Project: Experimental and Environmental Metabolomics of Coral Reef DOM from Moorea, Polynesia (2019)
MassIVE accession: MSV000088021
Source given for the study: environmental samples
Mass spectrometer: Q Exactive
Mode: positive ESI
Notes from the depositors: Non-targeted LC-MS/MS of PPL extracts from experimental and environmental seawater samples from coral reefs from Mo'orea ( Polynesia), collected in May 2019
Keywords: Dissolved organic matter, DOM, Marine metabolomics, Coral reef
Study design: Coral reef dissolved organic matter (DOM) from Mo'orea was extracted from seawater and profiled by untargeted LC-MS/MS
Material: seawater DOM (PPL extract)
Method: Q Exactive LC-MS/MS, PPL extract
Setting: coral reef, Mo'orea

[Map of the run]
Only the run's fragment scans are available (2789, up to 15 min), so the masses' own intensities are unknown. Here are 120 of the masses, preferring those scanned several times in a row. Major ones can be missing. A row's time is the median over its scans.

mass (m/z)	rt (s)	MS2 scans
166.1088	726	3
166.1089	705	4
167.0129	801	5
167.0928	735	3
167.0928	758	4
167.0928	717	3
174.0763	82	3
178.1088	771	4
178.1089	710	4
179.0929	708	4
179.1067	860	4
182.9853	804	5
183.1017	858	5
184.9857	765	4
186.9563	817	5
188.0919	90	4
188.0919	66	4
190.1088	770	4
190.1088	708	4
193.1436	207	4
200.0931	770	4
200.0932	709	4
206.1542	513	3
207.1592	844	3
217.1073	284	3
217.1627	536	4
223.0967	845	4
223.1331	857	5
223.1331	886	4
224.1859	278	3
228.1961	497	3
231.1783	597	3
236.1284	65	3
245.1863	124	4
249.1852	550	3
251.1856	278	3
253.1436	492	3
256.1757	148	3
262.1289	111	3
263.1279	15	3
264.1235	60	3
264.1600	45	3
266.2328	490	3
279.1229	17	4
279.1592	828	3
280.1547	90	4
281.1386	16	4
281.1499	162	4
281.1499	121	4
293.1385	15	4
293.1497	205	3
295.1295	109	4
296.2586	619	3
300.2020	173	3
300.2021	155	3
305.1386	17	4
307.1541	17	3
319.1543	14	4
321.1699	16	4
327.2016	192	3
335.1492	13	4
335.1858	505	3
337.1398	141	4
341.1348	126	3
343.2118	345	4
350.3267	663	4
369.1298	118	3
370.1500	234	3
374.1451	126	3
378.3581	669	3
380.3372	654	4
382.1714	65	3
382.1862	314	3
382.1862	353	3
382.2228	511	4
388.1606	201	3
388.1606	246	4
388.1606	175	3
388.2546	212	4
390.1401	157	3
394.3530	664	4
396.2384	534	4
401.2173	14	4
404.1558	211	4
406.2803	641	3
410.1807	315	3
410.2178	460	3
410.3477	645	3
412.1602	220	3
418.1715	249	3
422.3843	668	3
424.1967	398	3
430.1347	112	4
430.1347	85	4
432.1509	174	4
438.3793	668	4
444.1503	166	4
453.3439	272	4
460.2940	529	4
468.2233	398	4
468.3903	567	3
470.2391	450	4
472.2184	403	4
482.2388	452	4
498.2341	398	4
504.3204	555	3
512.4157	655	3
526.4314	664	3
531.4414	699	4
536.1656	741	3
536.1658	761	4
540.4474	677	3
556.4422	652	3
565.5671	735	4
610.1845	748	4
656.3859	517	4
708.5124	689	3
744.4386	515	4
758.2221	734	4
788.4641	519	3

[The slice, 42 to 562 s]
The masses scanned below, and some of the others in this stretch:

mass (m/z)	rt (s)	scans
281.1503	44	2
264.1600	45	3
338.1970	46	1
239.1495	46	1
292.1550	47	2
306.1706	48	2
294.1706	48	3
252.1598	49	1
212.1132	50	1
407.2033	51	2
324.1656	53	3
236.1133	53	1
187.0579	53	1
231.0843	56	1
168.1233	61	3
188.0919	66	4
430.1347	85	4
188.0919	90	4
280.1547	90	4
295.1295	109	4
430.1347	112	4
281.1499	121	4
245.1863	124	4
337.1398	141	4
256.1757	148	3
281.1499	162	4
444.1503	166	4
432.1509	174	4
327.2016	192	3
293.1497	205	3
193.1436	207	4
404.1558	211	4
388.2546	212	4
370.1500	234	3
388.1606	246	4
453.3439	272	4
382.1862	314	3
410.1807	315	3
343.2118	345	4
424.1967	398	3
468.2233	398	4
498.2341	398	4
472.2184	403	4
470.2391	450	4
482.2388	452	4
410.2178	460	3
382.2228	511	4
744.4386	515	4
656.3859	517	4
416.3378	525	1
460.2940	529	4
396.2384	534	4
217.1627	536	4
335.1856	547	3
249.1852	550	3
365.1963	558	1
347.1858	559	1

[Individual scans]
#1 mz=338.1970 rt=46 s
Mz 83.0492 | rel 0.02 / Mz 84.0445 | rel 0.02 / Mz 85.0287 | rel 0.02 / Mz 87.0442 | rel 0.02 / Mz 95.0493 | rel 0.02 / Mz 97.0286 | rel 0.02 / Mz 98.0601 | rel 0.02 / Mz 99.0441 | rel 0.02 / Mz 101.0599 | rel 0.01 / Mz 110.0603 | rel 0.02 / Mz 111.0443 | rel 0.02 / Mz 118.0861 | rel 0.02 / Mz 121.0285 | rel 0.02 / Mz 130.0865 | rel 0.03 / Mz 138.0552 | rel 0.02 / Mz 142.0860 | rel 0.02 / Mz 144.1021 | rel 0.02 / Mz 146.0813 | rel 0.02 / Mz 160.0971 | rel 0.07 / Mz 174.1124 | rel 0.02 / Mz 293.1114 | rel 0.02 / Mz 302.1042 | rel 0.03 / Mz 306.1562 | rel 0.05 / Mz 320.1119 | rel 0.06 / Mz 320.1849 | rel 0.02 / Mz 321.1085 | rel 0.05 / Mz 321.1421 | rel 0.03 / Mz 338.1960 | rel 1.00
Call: Ion formula probably C18H28NO5+. This scan alone may not settle the call.
Chance of each structure for C18H27NO5 [M+H]+:
- Propanidid, CCCOC(=O)Cc1ccc(OCC(=O)N(CC)CC)c(OC)c1 0.17
- other 0.83
Peak formulas, by exact mass:
- 83.0492: C5H7O+
- 84.0445: C4H6NO+
- 85.0287: C4H5O2+
- 87.0442: C4H7O2+
- 95.0493: C6H7O+
- 97.0286: C5H5O2+
- 98.0601: C5H8NO+
- 99.0441: C5H7O2+
- 101.0599: C5H9O2+
- 110.0603: C6H8NO+
- 111.0443: C6H7O2+
- 118.0861: C5H12NO2+
- 121.0285: C7H5O2+
- 130.0865: C6H12NO2+
- 138.0552: C7H8NO2+
- 142.0860: C7H12NO2+
- 144.1021: C7H14NO2+
- 146.0813: C6H12NO3+
- 160.0971: C7H14NO3+
- 174.1124: C8H16NO3+
- 338.1960: C18H28NO5+ (precursor)

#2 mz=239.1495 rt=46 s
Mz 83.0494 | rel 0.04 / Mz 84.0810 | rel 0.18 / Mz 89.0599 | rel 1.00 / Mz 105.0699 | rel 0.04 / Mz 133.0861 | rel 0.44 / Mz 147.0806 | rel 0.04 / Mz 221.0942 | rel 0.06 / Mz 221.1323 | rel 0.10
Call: Low-mass fragments fit 133.0861 C6H13O3+, 89.0599 C4H9O2+, 84.0810 C5H10N+. Possible markers: 133.0861 (polyethylene glycol unit), 89.0599 (polyethylene glycol unit), 84.0810 (lysine or pipecolate immonium). Formula: undetermined. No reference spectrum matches.

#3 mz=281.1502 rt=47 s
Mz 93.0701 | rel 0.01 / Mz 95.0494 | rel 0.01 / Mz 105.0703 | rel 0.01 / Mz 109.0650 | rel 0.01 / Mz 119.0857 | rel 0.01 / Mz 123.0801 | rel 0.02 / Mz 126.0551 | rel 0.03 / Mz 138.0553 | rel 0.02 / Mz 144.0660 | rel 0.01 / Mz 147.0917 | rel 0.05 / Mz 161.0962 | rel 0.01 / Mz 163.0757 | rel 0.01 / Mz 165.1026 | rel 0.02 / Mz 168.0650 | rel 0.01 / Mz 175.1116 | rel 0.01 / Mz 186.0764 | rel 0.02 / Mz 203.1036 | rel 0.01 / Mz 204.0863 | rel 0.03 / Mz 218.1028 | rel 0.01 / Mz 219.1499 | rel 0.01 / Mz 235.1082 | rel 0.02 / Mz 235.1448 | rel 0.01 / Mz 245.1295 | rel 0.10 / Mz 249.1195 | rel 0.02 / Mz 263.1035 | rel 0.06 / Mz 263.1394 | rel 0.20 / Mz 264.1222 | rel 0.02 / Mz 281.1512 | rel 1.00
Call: Ion formula C14H21N2O4+; adduct and structure open. This scan alone may not settle the call.
Peak formulas, by exact mass:
- 93.0701: C7H9+
- 95.0494: C6H7O+
- 105.0703: C8H9+
- 109.0650: C7H9O+
- 119.0857: C9H11+
- 123.0801: C8H11O+
- 126.0551: C6H8NO2+
- 138.0553: C7H8NO2+
- 144.0660: C6H10NO3+
- 147.0917: C9H11N2+
- 161.0962: C11H13O+
- 163.0757: C10H11O2+
- 165.1026: C9H13N2O+
- 168.0650: C8H10NO3+
- 175.1116: C12H15O+
- 186.0764: C8H12NO4+ (loss of C6H9N)
- 203.1036: C8H15N2O4+ (loss of C6H6)
- 219.1499: C13H19N2O+ (loss of CH2O3)
- 235.1082: C12H15N2O3+ (loss of C2H6O)
- 235.1448: C13H19N2O2+ (loss of CH2O2)
- 245.1295: C14H17N2O2+ (loss of 2 H2O)
- 263.1394: C14H19N2O3+ (loss of H2O)
- 281.1512: C14H21N2O4+ (precursor)

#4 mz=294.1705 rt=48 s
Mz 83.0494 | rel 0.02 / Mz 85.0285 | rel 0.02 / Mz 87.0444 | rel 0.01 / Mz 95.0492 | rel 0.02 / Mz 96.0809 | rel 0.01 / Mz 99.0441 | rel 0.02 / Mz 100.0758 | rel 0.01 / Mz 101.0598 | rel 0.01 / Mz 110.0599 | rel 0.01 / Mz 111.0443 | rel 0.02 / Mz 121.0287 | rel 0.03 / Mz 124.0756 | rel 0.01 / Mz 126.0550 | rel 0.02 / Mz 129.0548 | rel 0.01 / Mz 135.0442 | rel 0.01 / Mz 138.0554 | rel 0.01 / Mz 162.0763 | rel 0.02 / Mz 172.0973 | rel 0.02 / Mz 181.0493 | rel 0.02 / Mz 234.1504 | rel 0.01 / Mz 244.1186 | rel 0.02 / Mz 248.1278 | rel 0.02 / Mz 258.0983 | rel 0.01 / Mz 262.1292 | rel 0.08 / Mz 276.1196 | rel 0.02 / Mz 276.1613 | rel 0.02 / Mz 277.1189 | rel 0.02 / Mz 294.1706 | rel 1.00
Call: Ion formula probably C16H24NO4+.
Peak formulas, by exact mass:
- 83.0494: C5H7O+
- 85.0285: C4H5O2+
- 87.0444: C4H7O2+
- 95.0492: C6H7O+
- 96.0809: C6H10N+
- 99.0441: C5H7O2+
- 100.0758: C5H10NO+
- 101.0598: C5H9O2+
- 110.0599: C6H8NO+
- 111.0443: C6H7O2+
- 121.0287: C7H5O2+
- 124.0756: C7H10NO+
- 126.0550: C6H8NO2+
- 129.0548: C6H9O3+
- 135.0442: C8H7O2+
- 138.0554: C7H8NO2+
- 162.0763: C6H12NO4+
- 172.0973: C8H14NO3+
- 181.0493: C9H9O4+
- 248.1278: C14H18NO3+ (loss of C2H6O)
- 294.1706: C16H24NO4+ (precursor)

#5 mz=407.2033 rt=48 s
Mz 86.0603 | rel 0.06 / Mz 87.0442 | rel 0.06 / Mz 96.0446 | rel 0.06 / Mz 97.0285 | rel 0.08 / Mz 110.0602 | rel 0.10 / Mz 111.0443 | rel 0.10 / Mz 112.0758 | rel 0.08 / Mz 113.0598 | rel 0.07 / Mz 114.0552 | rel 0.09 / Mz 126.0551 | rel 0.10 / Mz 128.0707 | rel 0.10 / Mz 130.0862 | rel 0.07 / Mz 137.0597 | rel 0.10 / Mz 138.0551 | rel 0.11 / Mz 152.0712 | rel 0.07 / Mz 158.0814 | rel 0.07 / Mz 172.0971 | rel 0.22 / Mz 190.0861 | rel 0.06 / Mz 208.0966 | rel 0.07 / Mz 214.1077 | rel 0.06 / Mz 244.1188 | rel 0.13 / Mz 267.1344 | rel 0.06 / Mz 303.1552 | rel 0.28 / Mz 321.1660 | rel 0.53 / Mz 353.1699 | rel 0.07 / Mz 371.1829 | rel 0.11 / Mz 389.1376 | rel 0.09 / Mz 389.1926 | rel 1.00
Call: Losses from the precursor: H2O to 389.1926, 2 H2O to 371.1829. Tentative formulas, best first: C17H31N2O9+, score 0.73. Top candidate: [M+H]+ of C17H30N2O9. Assuming C17H31N2O9+: assigned product ions: 389.1926 C17H29N2O8+, 321.1660 C13H25N2O7+, 303.1552 C13H23N2O6+, 244.1188 C11H18NO5+, 214.1077 C10H16NO4+, 208.0966 C11H14NO3+, 190.0861 C11H12NO2+, 172.0971 C8H14NO3+, 158.0814 C7H12NO3+, 152.0712 C8H10NO2+, 138.0551 C7H8NO2+, 137.0597 C8H9O2+, 130.0862 C6H12NO2+, 128.0707 C6H10NO2+, 126.0551 C6H8NO2+, 114.0552 C5H8NO2+, 113.0598 C6H9O2+, 112.0758 C6H10NO+, 111.0443 C6H7O2+, 110.0602 C6H8NO+, 97.0285 C5H5O2+, 96.0446 C5H6NO+, 87.0442 C4H7O2+, 86.0603 C4H8NO+. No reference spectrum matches.

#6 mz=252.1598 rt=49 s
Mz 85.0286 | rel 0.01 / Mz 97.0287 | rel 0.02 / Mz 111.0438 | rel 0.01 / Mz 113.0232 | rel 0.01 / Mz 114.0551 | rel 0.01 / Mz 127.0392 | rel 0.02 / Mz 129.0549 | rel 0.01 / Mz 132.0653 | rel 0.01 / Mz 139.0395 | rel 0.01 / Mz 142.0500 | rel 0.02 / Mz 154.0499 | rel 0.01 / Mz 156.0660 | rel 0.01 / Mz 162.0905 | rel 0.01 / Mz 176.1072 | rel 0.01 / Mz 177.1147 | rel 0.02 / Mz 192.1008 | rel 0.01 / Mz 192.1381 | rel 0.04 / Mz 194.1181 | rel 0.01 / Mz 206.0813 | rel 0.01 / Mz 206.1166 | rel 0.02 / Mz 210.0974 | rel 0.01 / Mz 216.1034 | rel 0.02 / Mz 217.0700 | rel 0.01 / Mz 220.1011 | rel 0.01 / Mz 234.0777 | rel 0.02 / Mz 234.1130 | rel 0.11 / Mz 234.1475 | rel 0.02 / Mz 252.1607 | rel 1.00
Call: Ion formula probably C14H22NO3+. This scan alone may not settle the call.

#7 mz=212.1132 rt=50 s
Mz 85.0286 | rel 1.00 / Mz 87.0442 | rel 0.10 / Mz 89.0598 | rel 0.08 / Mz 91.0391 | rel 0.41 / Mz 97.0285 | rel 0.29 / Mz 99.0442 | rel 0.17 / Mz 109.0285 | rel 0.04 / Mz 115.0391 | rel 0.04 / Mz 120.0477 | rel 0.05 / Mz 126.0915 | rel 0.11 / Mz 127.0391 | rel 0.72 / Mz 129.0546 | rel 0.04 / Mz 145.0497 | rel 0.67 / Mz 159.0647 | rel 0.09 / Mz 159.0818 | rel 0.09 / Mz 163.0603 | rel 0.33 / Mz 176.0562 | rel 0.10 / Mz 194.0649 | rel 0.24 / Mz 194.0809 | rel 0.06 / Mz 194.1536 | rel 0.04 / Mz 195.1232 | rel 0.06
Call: Tentatively Methyl beta-galactoside, COC1OC(CO)C(O)C(O)C1O or a related isomer (C7H14O6, [M+NH4]+). Class: Organooxygen compounds.
Peak formulas, by exact mass:
- 85.0286: C4H5O2+
- 87.0442: C4H7O2+
- 89.0598: C4H9O2+
- 91.0391: C3H7O3+
- 97.0285: C5H5O2+
- 99.0442: C5H7O2+
- 109.0285: C6H5O2+
- 115.0391: C5H7O3+
- 127.0391: C6H7O3+
- 129.0546: C6H9O3+
- 145.0497: C6H9O4+
- 159.0647: C7H11O4+ (loss of 2 H2O + NH3)
- 163.0603: C6H11O5+

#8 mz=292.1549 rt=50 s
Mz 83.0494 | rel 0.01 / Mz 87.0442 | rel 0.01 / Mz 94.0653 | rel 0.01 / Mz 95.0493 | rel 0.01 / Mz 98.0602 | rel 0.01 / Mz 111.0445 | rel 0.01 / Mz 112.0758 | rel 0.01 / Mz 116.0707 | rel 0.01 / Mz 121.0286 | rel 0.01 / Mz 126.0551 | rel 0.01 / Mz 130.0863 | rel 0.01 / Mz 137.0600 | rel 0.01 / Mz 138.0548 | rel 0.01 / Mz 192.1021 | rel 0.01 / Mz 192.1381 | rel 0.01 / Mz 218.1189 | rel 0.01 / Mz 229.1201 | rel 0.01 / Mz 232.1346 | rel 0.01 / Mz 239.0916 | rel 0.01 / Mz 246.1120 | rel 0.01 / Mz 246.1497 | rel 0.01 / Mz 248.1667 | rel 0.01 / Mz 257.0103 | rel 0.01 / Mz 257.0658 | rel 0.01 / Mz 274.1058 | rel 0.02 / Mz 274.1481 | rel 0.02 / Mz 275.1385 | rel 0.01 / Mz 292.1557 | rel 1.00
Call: Ion formula probably C16H22NO4+.
Peak formulas, by exact mass:
- 83.0494: C5H7O+
- 87.0442: C4H7O2+
- 94.0653: C6H8N+
- 95.0493: C6H7O+
- 98.0602: C5H8NO+
- 111.0445: C6H7O2+
- 112.0758: C6H10NO+
- 116.0707: C5H10NO2+
- 121.0286: C7H5O2+
- 126.0551: C6H8NO2+
- 130.0863: C6H12NO2+
- 137.0600: C8H9O2+
- 138.0548: C7H8NO2+
- 192.1021: C11H14NO2+
- 192.1381: C12H18NO+
- 246.1120: C14H16NO3+ (loss of C2H6O)
- 246.1497: C15H20NO2+ (loss of CH2O2)
- 292.1557: C16H22NO4+ (precursor)

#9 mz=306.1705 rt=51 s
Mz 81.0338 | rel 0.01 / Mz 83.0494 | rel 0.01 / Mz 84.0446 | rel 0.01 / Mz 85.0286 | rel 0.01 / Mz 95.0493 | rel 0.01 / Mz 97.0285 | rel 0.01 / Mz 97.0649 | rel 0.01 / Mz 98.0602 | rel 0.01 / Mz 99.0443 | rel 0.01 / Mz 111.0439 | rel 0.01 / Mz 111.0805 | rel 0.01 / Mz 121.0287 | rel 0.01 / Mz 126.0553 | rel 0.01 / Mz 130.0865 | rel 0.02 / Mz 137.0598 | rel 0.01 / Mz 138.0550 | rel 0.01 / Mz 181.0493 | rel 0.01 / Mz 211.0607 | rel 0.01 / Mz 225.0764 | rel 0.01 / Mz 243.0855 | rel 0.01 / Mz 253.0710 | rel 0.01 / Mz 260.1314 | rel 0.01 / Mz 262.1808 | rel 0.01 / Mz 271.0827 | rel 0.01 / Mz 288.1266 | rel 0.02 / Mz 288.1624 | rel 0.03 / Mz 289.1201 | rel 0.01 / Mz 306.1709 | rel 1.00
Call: Ion formula probably C17H24NO4+. This scan alone may not settle the call.
Peak formulas, by exact mass:
- 81.0338: C5H5O+
- 83.0494: C5H7O+
- 84.0446: C4H6NO+
- 85.0286: C4H5O2+
- 95.0493: C6H7O+
- 97.0285: C5H5O2+
- 97.0649: C6H9O+
- 98.0602: C5H8NO+
- 99.0443: C5H7O2+
- 111.0439: C6H7O2+
- 111.0805: C7H11O+
- 121.0287: C7H5O2+
- 126.0553: C6H8NO2+
- 130.0865: C6H12NO2+
- 137.0598: C8H9O2+
- 138.0550: C7H8NO2+
- 181.0493: C9H9O4+
- 262.1808: C16H24NO2+ (loss of CO2)
- 306.1709: C17H24NO4+ (precursor)

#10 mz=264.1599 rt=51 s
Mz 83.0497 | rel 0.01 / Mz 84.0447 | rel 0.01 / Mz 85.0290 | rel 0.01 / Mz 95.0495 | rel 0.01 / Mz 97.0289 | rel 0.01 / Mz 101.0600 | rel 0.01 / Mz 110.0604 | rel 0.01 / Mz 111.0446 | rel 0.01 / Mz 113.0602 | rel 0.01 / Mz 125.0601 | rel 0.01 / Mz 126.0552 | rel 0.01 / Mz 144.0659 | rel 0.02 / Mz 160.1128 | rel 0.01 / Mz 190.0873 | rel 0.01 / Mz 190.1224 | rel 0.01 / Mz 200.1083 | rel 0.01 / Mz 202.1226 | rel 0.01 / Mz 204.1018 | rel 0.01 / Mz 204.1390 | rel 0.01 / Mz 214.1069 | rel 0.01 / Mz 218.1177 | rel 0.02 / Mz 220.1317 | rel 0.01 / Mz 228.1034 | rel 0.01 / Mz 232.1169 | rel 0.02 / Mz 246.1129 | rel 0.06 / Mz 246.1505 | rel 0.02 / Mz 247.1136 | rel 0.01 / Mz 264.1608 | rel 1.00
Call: Ion formula probably C15H22NO3+.
Peak formulas, by exact mass:
- 83.0497: C5H7O+
- 84.0447: C4H6NO+
- 85.0290: C4H5O2+
- 95.0495: C6H7O+
- 97.0289: C5H5O2+
- 101.0600: C5H9O2+
- 110.0604: C6H8NO+
- 111.0446: C6H7O2+
- 113.0602: C6H9O2+
- 125.0601: C7H9O2+
- 126.0552: C6H8NO2+
- 144.0659: C6H10NO3+
- 160.1128: C11H14N+
- 190.0873: C11H12NO2+ (loss of C4H10O)
- 190.1224: C12H16NO+ (loss of C3H6O2)
- 202.1226: C13H16NO+ (loss of C2H6O2)
- 204.1018: C12H14NO2+ (loss of C3H8O)
- 204.1390: C13H18NO+ (loss of C2H4O2)
- 218.1177: C13H16NO2+ (loss of C2H6O)
- 264.1608: C15H22NO3+ (precursor)

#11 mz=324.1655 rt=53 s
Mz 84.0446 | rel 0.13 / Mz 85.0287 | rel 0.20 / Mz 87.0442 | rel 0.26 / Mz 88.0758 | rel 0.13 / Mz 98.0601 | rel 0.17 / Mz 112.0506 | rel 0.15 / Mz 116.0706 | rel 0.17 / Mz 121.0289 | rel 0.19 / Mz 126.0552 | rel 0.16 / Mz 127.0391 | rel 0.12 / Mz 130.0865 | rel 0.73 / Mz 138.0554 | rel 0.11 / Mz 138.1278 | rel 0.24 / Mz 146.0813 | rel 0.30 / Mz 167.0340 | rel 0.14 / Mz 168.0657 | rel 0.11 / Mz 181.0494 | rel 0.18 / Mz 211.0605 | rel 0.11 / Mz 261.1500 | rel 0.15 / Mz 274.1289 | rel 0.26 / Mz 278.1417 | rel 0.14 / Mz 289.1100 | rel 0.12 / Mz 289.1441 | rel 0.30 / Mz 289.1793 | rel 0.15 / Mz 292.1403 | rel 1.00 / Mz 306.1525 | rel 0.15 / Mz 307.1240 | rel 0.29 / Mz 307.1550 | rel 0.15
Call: Ion formula probably C13H26NO8+.
Chance of each structure for C13H25NO8 [M+H]+:
- beta-Tyvp-(1->3)-GalpN-OMe, COC1OC(CO)C(O)C(OC2OC(C)C(O)CC2O)C1N 0.15
- other 0.85
Peak formulas, by exact mass:
- 84.0446: C4H6NO+
- 85.0287: C4H5O2+
- 87.0442: C4H7O2+
- 88.0758: C4H10NO+
- 98.0601: C5H8NO+
- 116.0706: C5H10NO2+
- 121.0289: C7H5O2+
- 126.0552: C6H8NO2+
- 127.0391: C6H7O3+
- 130.0865: C6H12NO2+
- 138.0554: C7H8NO2+
- 138.1278: C9H16N+
- 146.0813: C6H12NO3+
- 167.0340: C8H7O4+
- 168.0657: C8H10NO3+
- 211.0605: C10H11O5+
- 274.1289: C12H20NO6+
- 292.1403: C12H22NO7+ (loss of CH4O)

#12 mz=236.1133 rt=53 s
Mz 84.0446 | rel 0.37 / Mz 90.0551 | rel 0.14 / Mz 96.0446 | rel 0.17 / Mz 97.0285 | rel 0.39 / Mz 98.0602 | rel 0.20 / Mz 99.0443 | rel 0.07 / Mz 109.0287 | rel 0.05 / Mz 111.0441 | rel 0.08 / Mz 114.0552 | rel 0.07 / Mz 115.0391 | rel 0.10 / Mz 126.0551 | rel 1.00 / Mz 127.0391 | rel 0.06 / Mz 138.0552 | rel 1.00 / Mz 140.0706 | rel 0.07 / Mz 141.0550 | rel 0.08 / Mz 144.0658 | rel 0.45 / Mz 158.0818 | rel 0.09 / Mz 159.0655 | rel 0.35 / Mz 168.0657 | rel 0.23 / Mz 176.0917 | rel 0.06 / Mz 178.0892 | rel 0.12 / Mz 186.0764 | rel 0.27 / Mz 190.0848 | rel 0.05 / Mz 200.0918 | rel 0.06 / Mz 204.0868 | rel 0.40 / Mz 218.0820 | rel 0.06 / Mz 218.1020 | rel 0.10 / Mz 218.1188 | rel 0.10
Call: Likely Methyl 2-acetamido-2-deoxy-glucopyranoside, COC1OC(CO)C(O)C(O)C1NC(C)=O or a close isomer (C9H17NO6, [M+H]+). Class: Organooxygen compounds.
Peak formulas, by exact mass:
- 84.0446: C4H6NO+
- 90.0551: C3H8NO2+
- 96.0446: C5H6NO+
- 97.0285: C5H5O2+
- 98.0602: C5H8NO+
- 99.0443: C5H7O2+
- 109.0287: C6H5O2+
- 111.0441: C6H7O2+
- 114.0552: C5H8NO2+
- 115.0391: C5H7O3+
- 126.0551: C6H8NO2+
- 127.0391: C6H7O3+
- 138.0552: C7H8NO2+
- 140.0706: C7H10NO2+
- 141.0550: C7H9O3+
- 144.0658: C6H10NO3+ (loss of C3H8O3)
- 158.0818: C7H12NO3+ (loss of C2H6O3)
- 159.0655: C7H11O4+ (loss of C2H7NO2)
- 168.0657: C8H10NO3+
- 176.0917: C7H14NO4+ (loss of C2H4O2)
- 186.0764: C8H12NO4+
- 200.0918: C9H14NO4+ (loss of 2 H2O)
- 204.0868: C8H14NO5+ (loss of CH4O)
- 218.1020: C9H16NO5+ (loss of H2O)

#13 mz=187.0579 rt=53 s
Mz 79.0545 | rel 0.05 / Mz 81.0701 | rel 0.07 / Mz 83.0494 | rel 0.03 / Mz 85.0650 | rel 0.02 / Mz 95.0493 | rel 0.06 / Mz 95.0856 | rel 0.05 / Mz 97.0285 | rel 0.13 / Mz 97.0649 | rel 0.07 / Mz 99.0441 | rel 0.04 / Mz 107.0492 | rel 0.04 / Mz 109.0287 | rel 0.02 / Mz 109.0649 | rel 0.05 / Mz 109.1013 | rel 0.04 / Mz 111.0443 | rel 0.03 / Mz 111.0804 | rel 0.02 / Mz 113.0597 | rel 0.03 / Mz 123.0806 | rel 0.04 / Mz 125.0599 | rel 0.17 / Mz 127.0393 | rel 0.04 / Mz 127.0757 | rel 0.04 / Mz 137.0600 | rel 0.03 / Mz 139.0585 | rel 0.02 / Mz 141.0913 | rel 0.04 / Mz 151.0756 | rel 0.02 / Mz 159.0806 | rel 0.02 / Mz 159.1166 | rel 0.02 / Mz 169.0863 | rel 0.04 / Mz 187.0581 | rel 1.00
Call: Ion formula C6H12NaO5+; adduct and structure open. This scan alone may not settle the call.

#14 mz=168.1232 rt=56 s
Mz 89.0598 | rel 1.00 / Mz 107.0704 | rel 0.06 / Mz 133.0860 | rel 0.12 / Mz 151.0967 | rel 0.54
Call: Likely Triethylene glycol, OCCOCCOCCO (C6H14O4, [M+NH4]+). Class: Organooxygen compounds.
Chance of each structure for C6H14O4 [M+NH4]+:
- Triethylene glycol, OCCOCCOCCO 0.81
- other 0.19
Peak formulas, by exact mass:
- 89.0598: C4H9O2+
- 107.0704: C4H11O3+ (loss of C2H7NO)
- 133.0860: C6H13O3+ (loss of H2O + NH3)
- 151.0967: C6H15O4+ (loss of NH3)

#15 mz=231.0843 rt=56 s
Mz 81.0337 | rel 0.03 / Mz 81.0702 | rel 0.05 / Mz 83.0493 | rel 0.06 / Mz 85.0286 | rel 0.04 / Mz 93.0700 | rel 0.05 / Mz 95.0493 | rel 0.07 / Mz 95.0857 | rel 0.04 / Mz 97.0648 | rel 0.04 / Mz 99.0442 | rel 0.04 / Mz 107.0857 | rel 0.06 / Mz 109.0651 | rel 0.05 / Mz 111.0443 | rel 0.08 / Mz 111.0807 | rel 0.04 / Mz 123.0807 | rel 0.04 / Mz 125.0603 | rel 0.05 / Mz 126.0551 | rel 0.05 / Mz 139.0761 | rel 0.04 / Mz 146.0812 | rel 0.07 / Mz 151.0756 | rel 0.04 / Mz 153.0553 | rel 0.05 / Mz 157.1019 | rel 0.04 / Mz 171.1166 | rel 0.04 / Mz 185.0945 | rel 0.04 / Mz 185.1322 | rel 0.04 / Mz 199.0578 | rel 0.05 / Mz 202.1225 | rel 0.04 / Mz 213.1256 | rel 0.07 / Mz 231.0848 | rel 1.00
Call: Likely formula C8H16O6 ([M+Na]+, ion C8H16NaO6+). Class: Organooxygen compounds. This scan alone may not settle the call.
Peak formulas, by exact mass:
- 81.0337: C5H5O+
- 81.0702: C6H9+
- 83.0493: C5H7O+
- 85.0286: C4H5O2+
- 93.0700: C7H9+
- 95.0493: C6H7O+
- 95.0857: C7H11+
- 97.0648: C6H9O+
- 99.0442: C5H7O2+
- 109.0651: C7H9O+
- 111.0443: C6H7O2+
- 111.0807: C7H11O+
- 123.0807: C8H11O+
- 125.0603: C7H9O2+
- 139.0761: C8H11O2+
- 153.0553: C8H9O3+
- 199.0578: C7H12NaO5+ (loss of CH4O)
- 231.0848: C8H16NaO6+ (precursor)

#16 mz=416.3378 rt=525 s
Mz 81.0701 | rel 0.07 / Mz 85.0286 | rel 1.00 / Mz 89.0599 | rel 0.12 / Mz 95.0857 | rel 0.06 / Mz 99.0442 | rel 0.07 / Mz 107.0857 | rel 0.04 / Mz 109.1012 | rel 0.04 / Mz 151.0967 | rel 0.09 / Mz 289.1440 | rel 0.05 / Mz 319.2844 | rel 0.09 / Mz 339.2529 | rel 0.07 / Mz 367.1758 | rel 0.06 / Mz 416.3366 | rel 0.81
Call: acylcarnitine; CAR 16:0;O; C23H45NO5; [M+H]+. Only the carbons, unsaturation and extra oxygens of the chain are known.
Peak formulas, by exact mass:
- 81.0701: C6H9+
- 85.0286: C4H5O2+
- 95.0857: C7H11+
- 99.0442: C5H7O2+
- 107.0857: C8H11+
- 109.1012: C8H13+
- 151.0967: C6H15O4+
- 319.2844: C18H39O4+ (loss of C5H7NO)
- 339.2529: C20H35O4+
- 416.3366: C23H46NO5+ (precursor)

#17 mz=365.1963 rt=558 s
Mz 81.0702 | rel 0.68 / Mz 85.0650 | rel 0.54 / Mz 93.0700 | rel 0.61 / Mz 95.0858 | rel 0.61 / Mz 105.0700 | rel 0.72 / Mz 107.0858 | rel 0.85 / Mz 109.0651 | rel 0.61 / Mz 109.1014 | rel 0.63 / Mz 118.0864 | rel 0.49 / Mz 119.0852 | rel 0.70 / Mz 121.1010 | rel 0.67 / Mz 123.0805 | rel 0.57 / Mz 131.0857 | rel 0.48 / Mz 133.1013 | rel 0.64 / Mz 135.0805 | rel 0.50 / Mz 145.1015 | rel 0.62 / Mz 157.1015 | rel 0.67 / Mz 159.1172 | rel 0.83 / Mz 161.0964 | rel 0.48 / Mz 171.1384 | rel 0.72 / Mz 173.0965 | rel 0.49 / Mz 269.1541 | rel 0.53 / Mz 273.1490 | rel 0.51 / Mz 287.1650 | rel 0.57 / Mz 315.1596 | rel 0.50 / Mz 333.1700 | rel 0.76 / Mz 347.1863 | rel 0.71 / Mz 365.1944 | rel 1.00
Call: Ion formula C20H29O6+; adduct and structure open.
Peak formulas, by exact mass:
- 81.0702: C6H9+
- 85.0650: C5H9O+
- 93.0700: C7H9+
- 95.0858: C7H11+
- 105.0700: C8H9+
- 107.0858: C8H11+
- 109.0651: C7H9O+
- 109.1014: C8H13+
- 119.0852: C9H11+
- 121.1010: C9H13+
- 123.0805: C8H11O+
- 131.0857: C10H11+
- 133.1013: C10H13+
- 135.0805: C9H11O+
- 145.1015: C11H13+
- 157.1015: C12H13+
- 159.1172: C12H15+
- 161.0964: C11H13O+
- 171.1384: C10H19O2+
- 173.0965: C12H13O+
- 269.1541: C18H21O2+
- 273.1490: C17H21O3+ (loss of C3H8O3)
- 287.1650: C18H23O3+ (loss of C2H6O3)
- 315.1596: C19H23O4+
- 333.1700: C19H25O5+ (loss of CH4O)
- 347.1863: C20H27O5+ (loss of H2O)
- 365.1944: C20H29O6+ (precursor)

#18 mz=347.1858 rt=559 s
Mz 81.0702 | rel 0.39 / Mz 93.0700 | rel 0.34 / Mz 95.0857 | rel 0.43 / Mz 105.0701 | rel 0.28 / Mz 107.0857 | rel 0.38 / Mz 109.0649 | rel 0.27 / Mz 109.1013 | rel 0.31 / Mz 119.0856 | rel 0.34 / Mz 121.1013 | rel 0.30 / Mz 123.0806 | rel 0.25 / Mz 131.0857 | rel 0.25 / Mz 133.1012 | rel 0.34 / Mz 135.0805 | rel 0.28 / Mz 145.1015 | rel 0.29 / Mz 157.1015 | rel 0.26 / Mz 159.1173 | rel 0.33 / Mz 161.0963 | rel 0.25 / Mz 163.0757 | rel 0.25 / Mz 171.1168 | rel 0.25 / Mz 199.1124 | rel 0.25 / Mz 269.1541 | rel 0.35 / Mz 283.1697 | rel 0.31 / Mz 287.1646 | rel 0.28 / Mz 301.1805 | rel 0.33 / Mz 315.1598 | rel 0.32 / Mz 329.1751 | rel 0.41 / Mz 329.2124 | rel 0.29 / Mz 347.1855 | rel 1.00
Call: Ion formula C20H27O5+; adduct and structure open.
Peak formulas, by exact mass:
- 81.0702: C6H9+
- 93.0700: C7H9+
- 95.0857: C7H11+
- 105.0701: C8H9+
- 107.0857: C8H11+
- 109.0649: C7H9O+
- 109.1013: C8H13+
- 119.0856: C9H11+
- 121.1013: C9H13+
- 123.0806: C8H11O+
- 131.0857: C10H11+
- 133.1012: C10H13+
- 135.0805: C9H11O+
- 145.1015: C11H13+
- 157.1015: C12H13+
- 159.1173: C12H15+
- 161.0963: C11H13O+
- 163.0757: C10H11O2+
- 171.1168: C13H15+
- 199.1124: C14H15O+
- 269.1541: C18H21O2+ (loss of C2H6O3)
- 283.1697: C19H23O2+ (loss of CH2O2 + H2O)
- 287.1646: C18H23O3+ (loss of C2H4O2)
- 301.1805: C19H25O3+ (loss of CH2O2)
- 315.1598: C19H23O4+ (loss of CH4O)
- 329.1751: C20H25O4+ (loss of H2O)
- 347.1855: C20H27O5+ (precursor)

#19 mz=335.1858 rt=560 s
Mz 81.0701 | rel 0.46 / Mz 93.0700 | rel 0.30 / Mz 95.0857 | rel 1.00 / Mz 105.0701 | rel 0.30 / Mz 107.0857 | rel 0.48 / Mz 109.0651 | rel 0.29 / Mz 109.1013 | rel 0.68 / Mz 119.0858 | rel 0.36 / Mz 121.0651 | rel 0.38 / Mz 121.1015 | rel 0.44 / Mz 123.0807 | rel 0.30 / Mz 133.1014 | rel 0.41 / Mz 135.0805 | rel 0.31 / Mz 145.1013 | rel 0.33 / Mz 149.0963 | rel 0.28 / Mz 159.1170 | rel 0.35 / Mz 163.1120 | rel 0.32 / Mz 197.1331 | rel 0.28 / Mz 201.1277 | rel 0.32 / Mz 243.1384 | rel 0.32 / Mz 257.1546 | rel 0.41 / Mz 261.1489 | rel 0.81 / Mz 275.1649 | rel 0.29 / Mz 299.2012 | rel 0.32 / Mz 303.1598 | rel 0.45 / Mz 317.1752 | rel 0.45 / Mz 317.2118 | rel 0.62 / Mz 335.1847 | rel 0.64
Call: Ion formula C19H27O5+; adduct and structure open.
Peak formulas, by exact mass:
- 81.0701: C6H9+
- 93.0700: C7H9+
- 95.0857: C7H11+
- 105.0701: C8H9+
- 107.0857: C8H11+
- 109.0651: C7H9O+
- 109.1013: C8H13+
- 119.0858: C9H11+
- 121.0651: C8H9O+
- 121.1015: C9H13+
- 123.0807: C8H11O+
- 133.1014: C10H13+
- 135.0805: C9H11O+
- 145.1013: C11H13+
- 149.0963: C10H13O+
- 159.1170: C12H15+
- 163.1120: C11H15O+
- 197.1331: C15H17+
- 201.1277: C14H17O+
- 243.1384: C16H19O2+ (loss of C3H8O3)
- 257.1546: C17H21O2+ (loss of C2H6O3)
- 261.1489: C16H21O3+ (loss of C3H6O2)
- 275.1649: C17H23O3+ (loss of C2H4O2)
- 303.1598: C18H23O4+ (loss of CH4O)
- 317.1752: C19H25O4+ (loss of H2O)
- 335.1847: C19H27O5+ (precursor)

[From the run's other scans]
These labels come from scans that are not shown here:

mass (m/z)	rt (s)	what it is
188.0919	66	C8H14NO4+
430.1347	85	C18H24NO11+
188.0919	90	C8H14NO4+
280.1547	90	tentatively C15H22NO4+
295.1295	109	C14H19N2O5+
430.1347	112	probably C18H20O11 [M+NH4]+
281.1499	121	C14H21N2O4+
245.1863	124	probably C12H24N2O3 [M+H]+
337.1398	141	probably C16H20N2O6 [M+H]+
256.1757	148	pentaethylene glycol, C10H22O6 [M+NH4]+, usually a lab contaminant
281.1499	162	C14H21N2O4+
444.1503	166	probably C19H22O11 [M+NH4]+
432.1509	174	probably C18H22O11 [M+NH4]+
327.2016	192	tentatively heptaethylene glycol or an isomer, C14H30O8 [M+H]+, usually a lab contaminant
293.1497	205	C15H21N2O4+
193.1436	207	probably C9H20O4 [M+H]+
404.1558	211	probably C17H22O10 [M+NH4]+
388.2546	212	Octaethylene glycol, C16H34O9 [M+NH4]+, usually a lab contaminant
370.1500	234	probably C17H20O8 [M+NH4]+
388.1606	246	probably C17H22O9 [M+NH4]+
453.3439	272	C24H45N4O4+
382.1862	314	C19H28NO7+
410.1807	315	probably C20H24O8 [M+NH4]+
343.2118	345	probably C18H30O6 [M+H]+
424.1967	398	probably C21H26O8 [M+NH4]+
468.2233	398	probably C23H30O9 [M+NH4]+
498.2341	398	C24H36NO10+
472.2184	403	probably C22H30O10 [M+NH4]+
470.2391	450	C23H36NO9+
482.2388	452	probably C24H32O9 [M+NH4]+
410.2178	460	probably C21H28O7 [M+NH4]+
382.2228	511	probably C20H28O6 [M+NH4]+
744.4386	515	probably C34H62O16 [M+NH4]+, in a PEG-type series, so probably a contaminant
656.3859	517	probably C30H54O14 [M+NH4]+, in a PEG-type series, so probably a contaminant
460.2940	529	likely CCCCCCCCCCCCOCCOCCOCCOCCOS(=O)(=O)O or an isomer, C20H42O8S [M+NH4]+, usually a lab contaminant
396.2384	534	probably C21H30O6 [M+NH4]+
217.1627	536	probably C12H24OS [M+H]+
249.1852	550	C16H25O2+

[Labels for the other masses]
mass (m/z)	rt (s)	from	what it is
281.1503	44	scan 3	probably C14H21N2O4+
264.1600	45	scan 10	tentatively C15H22NO3+
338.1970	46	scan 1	tentatively C18H28NO5+
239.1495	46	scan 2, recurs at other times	no label (perhaps background, or a peak's tail)
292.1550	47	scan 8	tentatively C16H22NO4+
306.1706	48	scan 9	tentatively C17H24NO4+
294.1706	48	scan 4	tentatively C16H24NO4+
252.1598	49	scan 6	tentatively C14H22NO3+
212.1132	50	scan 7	tentatively Methyl beta-galactoside or an isomer, C7H14O6 [M+NH4]+
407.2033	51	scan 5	no label
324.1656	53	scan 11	tentatively C13H26NO8+
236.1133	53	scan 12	likely Methyl 2-acetamido-2-deoxy-glucopyranoside or an isomer, C9H17NO6 [M+H]+
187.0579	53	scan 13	probably C6H12NaO5+
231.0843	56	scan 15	probably C8H16O6 [M+Na]+
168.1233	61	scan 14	likely Triethylene glycol, C6H14O4 [M+NH4]+, usually a lab contaminant
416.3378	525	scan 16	CAR 16:0;O, C23H45NO5 [M+H]+
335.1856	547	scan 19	C19H27O5+
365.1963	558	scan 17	C20H29O6+
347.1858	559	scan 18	C20H27O5+